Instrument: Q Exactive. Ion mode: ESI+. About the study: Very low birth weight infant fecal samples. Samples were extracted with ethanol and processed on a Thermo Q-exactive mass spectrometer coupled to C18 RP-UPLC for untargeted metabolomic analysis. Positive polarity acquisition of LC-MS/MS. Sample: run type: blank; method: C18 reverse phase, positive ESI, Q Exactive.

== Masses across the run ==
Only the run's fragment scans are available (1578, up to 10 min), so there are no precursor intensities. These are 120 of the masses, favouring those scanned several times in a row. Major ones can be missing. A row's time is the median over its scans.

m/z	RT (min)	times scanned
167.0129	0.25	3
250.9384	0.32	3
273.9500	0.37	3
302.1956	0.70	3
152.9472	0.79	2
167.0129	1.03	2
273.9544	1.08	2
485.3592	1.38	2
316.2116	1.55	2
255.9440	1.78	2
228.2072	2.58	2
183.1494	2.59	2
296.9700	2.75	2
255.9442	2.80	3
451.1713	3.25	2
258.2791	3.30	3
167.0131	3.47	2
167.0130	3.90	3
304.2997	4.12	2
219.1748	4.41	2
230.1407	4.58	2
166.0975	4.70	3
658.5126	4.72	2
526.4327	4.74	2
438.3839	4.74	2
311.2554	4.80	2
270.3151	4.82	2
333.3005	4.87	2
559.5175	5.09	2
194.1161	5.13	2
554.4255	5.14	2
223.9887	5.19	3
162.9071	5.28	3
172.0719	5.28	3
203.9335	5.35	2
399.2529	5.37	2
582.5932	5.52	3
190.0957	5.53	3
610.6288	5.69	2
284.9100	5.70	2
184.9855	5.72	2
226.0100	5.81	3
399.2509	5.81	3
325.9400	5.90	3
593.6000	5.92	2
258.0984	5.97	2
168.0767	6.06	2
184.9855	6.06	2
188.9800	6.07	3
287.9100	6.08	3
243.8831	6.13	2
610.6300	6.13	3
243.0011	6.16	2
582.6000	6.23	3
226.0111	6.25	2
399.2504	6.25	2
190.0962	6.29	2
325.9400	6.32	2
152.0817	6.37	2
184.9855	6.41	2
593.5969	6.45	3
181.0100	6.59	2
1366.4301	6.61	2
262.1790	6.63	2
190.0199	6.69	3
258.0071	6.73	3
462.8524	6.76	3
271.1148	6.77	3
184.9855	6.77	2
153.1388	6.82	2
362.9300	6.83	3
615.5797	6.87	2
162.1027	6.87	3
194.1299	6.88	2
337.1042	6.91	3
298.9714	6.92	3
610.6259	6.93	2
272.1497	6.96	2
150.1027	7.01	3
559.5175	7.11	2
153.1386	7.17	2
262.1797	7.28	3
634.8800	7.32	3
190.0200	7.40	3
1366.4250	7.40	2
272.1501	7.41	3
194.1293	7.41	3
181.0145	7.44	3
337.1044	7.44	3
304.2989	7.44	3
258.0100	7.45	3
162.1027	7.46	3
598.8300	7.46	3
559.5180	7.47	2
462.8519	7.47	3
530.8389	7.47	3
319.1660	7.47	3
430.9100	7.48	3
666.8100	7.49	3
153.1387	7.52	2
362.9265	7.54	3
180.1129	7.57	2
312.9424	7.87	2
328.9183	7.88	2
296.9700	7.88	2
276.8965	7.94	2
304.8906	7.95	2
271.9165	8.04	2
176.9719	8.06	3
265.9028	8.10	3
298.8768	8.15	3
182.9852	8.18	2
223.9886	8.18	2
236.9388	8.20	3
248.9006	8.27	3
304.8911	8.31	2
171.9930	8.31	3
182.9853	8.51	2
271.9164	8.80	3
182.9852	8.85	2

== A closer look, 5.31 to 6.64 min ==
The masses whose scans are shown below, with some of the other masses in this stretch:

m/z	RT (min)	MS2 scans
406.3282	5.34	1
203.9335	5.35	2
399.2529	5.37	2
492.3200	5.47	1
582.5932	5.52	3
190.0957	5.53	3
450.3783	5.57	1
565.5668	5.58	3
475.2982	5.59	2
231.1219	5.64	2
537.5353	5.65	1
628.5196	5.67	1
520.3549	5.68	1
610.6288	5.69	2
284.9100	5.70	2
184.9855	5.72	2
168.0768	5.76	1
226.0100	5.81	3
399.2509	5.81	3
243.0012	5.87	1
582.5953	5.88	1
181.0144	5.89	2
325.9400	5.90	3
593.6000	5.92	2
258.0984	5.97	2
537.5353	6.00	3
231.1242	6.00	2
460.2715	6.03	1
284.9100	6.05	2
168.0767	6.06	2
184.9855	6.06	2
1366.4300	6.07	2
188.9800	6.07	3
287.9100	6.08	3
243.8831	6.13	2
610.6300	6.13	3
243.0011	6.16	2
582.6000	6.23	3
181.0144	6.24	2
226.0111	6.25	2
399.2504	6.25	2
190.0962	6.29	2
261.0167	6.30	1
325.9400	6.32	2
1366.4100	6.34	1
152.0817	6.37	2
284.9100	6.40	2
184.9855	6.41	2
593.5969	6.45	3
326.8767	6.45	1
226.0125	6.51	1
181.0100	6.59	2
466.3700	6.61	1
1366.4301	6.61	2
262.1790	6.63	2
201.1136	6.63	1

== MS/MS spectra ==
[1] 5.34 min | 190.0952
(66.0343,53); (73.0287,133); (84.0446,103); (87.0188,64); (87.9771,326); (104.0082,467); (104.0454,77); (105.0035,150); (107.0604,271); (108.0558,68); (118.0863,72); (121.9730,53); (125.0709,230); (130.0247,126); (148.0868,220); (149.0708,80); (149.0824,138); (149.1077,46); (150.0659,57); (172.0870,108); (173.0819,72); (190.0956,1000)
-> Fragments with one fitting formula: 118.0863 C5H12NO2+, 84.0446 C4H6NO+, 66.0343 C4H4N+. Commonly read as 84.0446 (glutamate or glutamine fragment), though other structures fit.

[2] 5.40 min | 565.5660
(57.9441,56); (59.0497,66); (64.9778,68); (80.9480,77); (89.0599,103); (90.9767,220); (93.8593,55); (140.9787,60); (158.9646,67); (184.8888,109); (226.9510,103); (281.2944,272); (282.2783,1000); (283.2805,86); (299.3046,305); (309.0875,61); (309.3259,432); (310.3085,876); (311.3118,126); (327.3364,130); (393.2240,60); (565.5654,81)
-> [M+H]+ of C36H72N2O2; probably N-[2-(hexadecanoylamino)ethyl]octadecanamide, CCCCCCCCCCCCCCCCCC(=O)NCCNC(=O)CCCCCCCCCCCCCCC or a near isomer.
Peak formulas, by exact mass:
565.5654 = precursor
327.3364 = C20H43N2O+
310.3085 = C20H40NO+
309.3259 = C20H41N2+
299.3046 = C18H39N2O+
282.2783 = C18H36NO+
281.2944 = C18H37N2+
59.0497 = C3H7O+

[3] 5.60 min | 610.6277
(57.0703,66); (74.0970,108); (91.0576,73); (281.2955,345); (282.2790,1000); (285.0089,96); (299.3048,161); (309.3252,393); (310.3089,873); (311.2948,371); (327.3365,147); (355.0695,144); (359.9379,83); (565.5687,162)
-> Ion formula probably C38H80N3O2+. This ion alone may not settle the call.
Peak formulas, by exact mass:
565.5687 = C36H73N2O2+
327.3365 = C20H43N2O+
311.2948 = C20H39O2+
310.3089 = C20H40NO+
309.3252 = C20H41N2+
299.3048 = C18H39N2O+
282.2790 = C18H36NO+
281.2955 = C18H37N2+
74.0970 = C4H12N+
57.0703 = C4H9+

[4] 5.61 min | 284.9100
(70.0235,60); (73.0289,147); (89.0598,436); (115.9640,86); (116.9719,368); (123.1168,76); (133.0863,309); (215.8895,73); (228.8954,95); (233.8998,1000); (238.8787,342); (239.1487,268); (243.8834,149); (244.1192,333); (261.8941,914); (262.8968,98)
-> Likely inorganic or metal-containing ion.

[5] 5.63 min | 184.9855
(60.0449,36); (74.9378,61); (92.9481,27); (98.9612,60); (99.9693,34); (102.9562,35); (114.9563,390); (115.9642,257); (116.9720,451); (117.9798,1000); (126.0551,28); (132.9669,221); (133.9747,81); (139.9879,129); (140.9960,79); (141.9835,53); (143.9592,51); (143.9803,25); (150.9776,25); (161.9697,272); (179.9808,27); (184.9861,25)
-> Likely inorganic or metal-containing ion.

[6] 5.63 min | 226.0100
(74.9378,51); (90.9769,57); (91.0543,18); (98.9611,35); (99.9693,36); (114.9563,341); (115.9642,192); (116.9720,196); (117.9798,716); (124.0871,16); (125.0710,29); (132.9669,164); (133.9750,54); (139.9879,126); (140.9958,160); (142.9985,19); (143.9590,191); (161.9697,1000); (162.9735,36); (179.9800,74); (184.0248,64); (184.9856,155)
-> Likely inorganic or metal-containing ion.

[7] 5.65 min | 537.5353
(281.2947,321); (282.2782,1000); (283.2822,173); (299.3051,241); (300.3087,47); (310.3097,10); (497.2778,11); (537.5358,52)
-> Tentatively N-[2-(hexadecanoylamino)ethyl]hexadecanamide, CCCCCCCCCCCCCCCC(=O)NCCNC(=O)CCCCCCCCCCCCCCC or a related isomer (C34H68N2O2, [M+H]+). Likely class: Fatty Acyls.
Peak formulas, by exact mass:
537.5358 = precursor
299.3051 = C18H39N2O+
282.2782 = C18H36NO+
281.2947 = C18H37N2+

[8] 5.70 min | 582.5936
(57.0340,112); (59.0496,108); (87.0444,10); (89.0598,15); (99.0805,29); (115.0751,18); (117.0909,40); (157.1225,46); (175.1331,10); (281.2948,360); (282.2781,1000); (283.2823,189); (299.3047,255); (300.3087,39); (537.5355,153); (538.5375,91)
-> Likely formula C36H72N2O2 ([M+NH4]+, ion C36H76N3O2+).
Peak formulas, by exact mass:
537.5355 = C34H69N2O2+
299.3047 = C18H39N2O+
282.2781 = C18H36NO+
281.2948 = C18H37N2+
157.1225 = C9H17O2+
117.0909 = C6H13O2+
59.0496 = C3H7O+
57.0340 = C3H5O+
Chance of each structure for C36H72N2O2 [M+NH4]+:
N-[2-(hexadecanoylamino)ethyl]octadecanamide, CCCCCCCCCCCCCCCCCC(=O)NCCNC(=O)CCCCCCCCCCCCCCC, p=0.62
none of these, p=0.38

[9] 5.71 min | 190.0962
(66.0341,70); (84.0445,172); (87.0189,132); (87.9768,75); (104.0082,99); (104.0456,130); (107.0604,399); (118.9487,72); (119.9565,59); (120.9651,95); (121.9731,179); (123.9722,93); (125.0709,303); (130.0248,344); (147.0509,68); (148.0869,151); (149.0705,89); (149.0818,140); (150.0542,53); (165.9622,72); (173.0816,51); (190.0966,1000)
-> Likely formula C10H11N3O ([M+H]+, ion C10H12N3O+).

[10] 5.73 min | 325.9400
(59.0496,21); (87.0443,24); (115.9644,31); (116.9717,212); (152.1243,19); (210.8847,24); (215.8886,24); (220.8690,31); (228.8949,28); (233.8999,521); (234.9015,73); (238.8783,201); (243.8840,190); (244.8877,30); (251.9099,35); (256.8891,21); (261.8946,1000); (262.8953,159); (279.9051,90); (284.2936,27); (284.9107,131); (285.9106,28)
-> Likely inorganic or metal-containing ion.

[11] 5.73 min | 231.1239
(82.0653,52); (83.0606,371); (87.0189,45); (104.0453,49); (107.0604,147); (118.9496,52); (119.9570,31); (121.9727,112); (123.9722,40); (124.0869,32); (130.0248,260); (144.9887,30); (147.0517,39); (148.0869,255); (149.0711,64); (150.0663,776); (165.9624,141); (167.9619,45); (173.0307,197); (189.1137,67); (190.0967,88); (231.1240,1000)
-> Likely formula C12H14N4O ([M+H]+, ion C12H15N4O+). This scan alone may not settle the call.
Peak formulas, by exact mass:
231.1240 = precursor
190.0967 = C10H12N3O+
189.1137 = C10H13N4+
150.0663 = C7H8N3O+
149.0711 = C8H9N2O+
148.0869 = C8H10N3+
124.0869 = C6H10N3+
107.0604 = C6H7N2+
83.0606 = C4H7N2+
82.0653 = C5H8N+

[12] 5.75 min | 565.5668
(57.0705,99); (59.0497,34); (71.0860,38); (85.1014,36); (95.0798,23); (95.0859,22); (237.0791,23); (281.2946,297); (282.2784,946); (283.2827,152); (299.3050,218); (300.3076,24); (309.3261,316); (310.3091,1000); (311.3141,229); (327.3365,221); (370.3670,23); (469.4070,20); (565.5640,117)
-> [M+H]+ of C36H72N2O2; probably N-[2-(hexadecanoylamino)ethyl]octadecanamide, CCCCCCCCCCCCCCCCCC(=O)NCCNC(=O)CCCCCCCCCCCCCCC or a near isomer. Likely class: Fatty Acyls.
Peak formulas, by exact mass:
565.5640 = precursor
327.3365 = C20H43N2O+
310.3091 = C20H40NO+
309.3261 = C20H41N2+
299.3050 = C18H39N2O+
282.2784 = C18H36NO+
281.2946 = C18H37N2+
57.0705 = C4H9+

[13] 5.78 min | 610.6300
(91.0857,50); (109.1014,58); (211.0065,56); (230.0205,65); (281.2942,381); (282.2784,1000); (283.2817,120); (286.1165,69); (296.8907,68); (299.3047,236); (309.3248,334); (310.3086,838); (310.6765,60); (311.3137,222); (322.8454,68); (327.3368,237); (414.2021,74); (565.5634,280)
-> Ion formula probably C38H80N3O2+. This ion alone may not settle the call.
Peak formulas, by exact mass:
565.5634 = C36H73N2O2+
327.3368 = C20H43N2O+
310.3086 = C20H40NO+
309.3248 = C20H41N2+
299.3047 = C18H39N2O+
282.2784 = C18H36NO+
281.2942 = C18H37N2+
109.1014 = C8H13+
91.0857 = C3H11N2O+

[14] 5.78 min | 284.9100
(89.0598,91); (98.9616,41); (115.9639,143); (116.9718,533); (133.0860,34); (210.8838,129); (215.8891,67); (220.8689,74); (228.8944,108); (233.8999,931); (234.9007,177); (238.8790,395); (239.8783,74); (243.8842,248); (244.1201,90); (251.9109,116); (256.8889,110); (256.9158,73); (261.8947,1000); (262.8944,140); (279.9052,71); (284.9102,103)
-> Likely inorganic or metal-containing ion.

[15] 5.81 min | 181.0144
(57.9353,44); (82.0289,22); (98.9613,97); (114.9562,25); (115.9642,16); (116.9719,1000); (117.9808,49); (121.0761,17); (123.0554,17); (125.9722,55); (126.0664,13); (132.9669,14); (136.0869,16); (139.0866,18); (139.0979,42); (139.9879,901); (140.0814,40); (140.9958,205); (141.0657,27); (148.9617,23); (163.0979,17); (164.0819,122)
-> Likely nickel adduct ion: NiC6H9N3+.

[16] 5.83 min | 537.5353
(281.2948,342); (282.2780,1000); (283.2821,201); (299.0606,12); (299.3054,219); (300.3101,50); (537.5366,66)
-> Tentatively N-[2-(hexadecanoylamino)ethyl]hexadecanamide, CCCCCCCCCCCCCCCC(=O)NCCNC(=O)CCCCCCCCCCCCCCC or a related isomer (C34H68N2O2, [M+H]+). Likely class: Fatty Acyls.
Peak formulas, by exact mass:
537.5366 = precursor
299.3054 = C18H39N2O+
282.2780 = C18H36NO+
281.2948 = C18H37N2+

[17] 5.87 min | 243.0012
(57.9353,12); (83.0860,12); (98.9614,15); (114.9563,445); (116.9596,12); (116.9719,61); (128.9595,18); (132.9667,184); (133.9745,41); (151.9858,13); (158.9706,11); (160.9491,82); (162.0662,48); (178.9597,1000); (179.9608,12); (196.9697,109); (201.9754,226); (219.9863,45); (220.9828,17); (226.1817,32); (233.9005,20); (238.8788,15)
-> Likely inorganic or metal-containing ion.

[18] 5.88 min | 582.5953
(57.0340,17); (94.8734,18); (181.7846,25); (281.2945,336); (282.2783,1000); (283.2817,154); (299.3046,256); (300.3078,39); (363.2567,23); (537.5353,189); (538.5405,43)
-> Tentatively N-[2-(hexadecanoylamino)ethyl]octadecanamide, CCCCCCCCCCCCCCCCCC(=O)NCCNC(=O)CCCCCCCCCCCCCCC or a related isomer (C36H72N2O2, [M+NH4]+).
Peak formulas, by exact mass:
537.5353 = C34H69N2O2+
299.3046 = C18H39N2O+
282.2783 = C18H36NO+
281.2945 = C18H37N2+

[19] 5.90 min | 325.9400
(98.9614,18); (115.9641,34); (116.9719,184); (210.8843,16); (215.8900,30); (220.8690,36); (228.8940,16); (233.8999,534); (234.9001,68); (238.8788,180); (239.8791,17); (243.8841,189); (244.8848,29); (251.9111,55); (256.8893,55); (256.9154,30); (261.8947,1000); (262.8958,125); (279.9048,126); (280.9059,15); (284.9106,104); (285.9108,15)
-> Likely inorganic or metal-containing ion.

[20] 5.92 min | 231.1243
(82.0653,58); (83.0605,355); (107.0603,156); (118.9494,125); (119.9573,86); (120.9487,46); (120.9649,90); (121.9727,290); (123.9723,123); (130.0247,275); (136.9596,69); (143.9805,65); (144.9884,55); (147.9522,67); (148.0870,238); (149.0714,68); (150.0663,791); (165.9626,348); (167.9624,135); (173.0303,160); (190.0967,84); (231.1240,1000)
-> Ion formula C12H15N4O+; adduct and structure open. This scan alone may not settle the call.

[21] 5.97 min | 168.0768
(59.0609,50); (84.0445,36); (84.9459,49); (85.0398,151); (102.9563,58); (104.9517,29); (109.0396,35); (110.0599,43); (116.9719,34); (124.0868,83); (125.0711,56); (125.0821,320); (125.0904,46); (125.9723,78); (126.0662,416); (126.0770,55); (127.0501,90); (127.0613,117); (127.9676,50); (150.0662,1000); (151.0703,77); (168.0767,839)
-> Likely formula C7H9N3O2 ([M+H]+, ion C7H10N3O2+).
Peak formulas, by exact mass:
168.0767 = precursor
150.0662 = C7H8N3O+
127.0501 = C5H7N2O2+
126.0662 = C5H8N3O+
125.0711 = C6H9N2O+
124.0868 = C6H10N3+
110.0599 = C6H8NO+
85.0398 = C3H5N2O+
59.0609 = C2H7N2+

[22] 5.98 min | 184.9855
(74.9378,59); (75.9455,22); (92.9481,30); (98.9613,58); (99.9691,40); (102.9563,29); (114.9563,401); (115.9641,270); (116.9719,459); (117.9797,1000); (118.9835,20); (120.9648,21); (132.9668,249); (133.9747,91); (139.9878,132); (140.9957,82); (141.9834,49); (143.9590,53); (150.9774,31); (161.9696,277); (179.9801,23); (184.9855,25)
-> Likely inorganic or metal-containing ion.

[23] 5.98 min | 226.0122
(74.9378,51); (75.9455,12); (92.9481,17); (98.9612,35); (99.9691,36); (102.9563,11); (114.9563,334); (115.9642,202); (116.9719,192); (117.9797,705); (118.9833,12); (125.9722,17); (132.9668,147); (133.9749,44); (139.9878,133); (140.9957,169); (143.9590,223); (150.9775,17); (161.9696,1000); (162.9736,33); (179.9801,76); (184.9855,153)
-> Likely inorganic or metal-containing ion.

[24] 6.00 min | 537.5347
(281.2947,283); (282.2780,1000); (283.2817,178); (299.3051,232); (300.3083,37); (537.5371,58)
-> Tentatively N-[2-(hexadecanoylamino)ethyl]hexadecanamide, CCCCCCCCCCCCCCCC(=O)NCCNC(=O)CCCCCCCCCCCCCCC or a related isomer (C34H68N2O2, [M+H]+). Likely class: Fatty Acyls.
Peak formulas, by exact mass:
537.5371 = precursor
299.3051 = C18H39N2O+
282.2780 = C18H36NO+
281.2947 = C18H37N2+

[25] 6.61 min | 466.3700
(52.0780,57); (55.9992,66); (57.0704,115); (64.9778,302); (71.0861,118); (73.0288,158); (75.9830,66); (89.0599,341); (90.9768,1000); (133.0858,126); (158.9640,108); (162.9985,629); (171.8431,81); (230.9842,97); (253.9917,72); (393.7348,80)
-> Fragments with one fitting formula: 89.0599 C4H9O2+, 73.0288 C3H5O2+, 71.0861 C5H11+, 57.0704 C4H9+. Commonly read as 89.0599 (polyethylene glycol unit), though other structures fit.

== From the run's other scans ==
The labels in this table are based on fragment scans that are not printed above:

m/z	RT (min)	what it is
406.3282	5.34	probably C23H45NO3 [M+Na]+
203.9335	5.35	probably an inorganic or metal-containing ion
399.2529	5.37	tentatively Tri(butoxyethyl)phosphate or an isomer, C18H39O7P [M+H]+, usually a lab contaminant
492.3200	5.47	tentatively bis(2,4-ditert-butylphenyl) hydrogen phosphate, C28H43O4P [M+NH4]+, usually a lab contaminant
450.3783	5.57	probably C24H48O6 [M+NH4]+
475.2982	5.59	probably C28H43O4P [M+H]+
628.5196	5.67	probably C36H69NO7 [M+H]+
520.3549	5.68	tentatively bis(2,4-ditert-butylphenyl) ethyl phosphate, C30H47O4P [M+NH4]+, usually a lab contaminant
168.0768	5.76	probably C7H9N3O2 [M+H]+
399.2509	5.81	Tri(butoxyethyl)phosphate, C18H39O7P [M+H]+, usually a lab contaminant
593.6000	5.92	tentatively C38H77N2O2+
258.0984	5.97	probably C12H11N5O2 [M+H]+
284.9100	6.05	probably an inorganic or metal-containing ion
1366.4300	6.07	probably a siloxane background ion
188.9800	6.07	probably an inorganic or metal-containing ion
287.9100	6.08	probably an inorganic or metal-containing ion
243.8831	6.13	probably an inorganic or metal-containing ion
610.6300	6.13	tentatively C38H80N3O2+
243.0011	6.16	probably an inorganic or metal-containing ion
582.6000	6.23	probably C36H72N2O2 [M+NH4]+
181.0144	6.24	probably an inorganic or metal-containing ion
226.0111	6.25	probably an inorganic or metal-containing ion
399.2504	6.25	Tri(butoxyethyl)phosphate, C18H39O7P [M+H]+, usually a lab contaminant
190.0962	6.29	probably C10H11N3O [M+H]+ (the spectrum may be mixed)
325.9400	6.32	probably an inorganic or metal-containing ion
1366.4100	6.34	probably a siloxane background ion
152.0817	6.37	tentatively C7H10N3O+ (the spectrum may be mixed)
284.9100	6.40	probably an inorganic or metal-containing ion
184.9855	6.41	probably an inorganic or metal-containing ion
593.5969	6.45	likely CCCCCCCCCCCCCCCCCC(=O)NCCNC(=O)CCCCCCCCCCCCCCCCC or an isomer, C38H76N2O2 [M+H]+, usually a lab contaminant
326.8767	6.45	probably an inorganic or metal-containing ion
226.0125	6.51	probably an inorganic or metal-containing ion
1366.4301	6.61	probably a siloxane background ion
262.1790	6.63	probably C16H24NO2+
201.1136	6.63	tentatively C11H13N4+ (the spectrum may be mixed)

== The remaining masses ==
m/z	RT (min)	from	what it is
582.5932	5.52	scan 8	probably C36H72N2O2 [M+NH4]+
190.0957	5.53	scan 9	probably C10H11N3O [M+H]+
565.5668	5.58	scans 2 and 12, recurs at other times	likely N-[2-(hexadecanoylamino)ethyl]octadecanamide or an isomer, C36H72N2O2 [M+H]+, usually a lab contaminant (perhaps background, or a peak's tail)
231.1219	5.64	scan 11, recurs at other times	probably C12H14N4O [M+H]+ (perhaps background, or a peak's tail)
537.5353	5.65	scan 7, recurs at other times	tentatively N-[2-(hexadecanoylamino)ethyl]hexadecanamide or an isomer, C34H68N2O2 [M+H]+, usually a lab contaminant (perhaps background, or a peak's tail)
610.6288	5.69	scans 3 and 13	tentatively C38H80N3O2+
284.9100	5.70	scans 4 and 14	probably an inorganic or metal-containing ion
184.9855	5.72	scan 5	probably an inorganic or metal-containing ion
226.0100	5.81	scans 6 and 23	probably an inorganic or metal-containing ion
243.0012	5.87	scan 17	probably an inorganic or metal-containing ion
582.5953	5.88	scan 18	tentatively N-[2-(hexadecanoylamino)ethyl]octadecanamide or an isomer, C36H72N2O2 [M+NH4]+, usually a lab contaminant
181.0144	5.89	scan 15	probably a nickel adduct ion
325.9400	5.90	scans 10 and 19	probably an inorganic or metal-containing ion
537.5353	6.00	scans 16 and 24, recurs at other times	tentatively N-[2-(hexadecanoylamino)ethyl]hexadecanamide or an isomer, C34H68N2O2 [M+H]+, usually a lab contaminant (perhaps background, or a peak's tail)
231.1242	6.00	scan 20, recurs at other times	probably C12H15N4O+ (perhaps background, or a peak's tail)
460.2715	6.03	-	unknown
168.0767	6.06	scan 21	probably C7H9N3O2 [M+H]+
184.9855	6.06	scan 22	probably an inorganic or metal-containing ion
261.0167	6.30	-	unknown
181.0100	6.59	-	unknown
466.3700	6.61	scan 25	unknown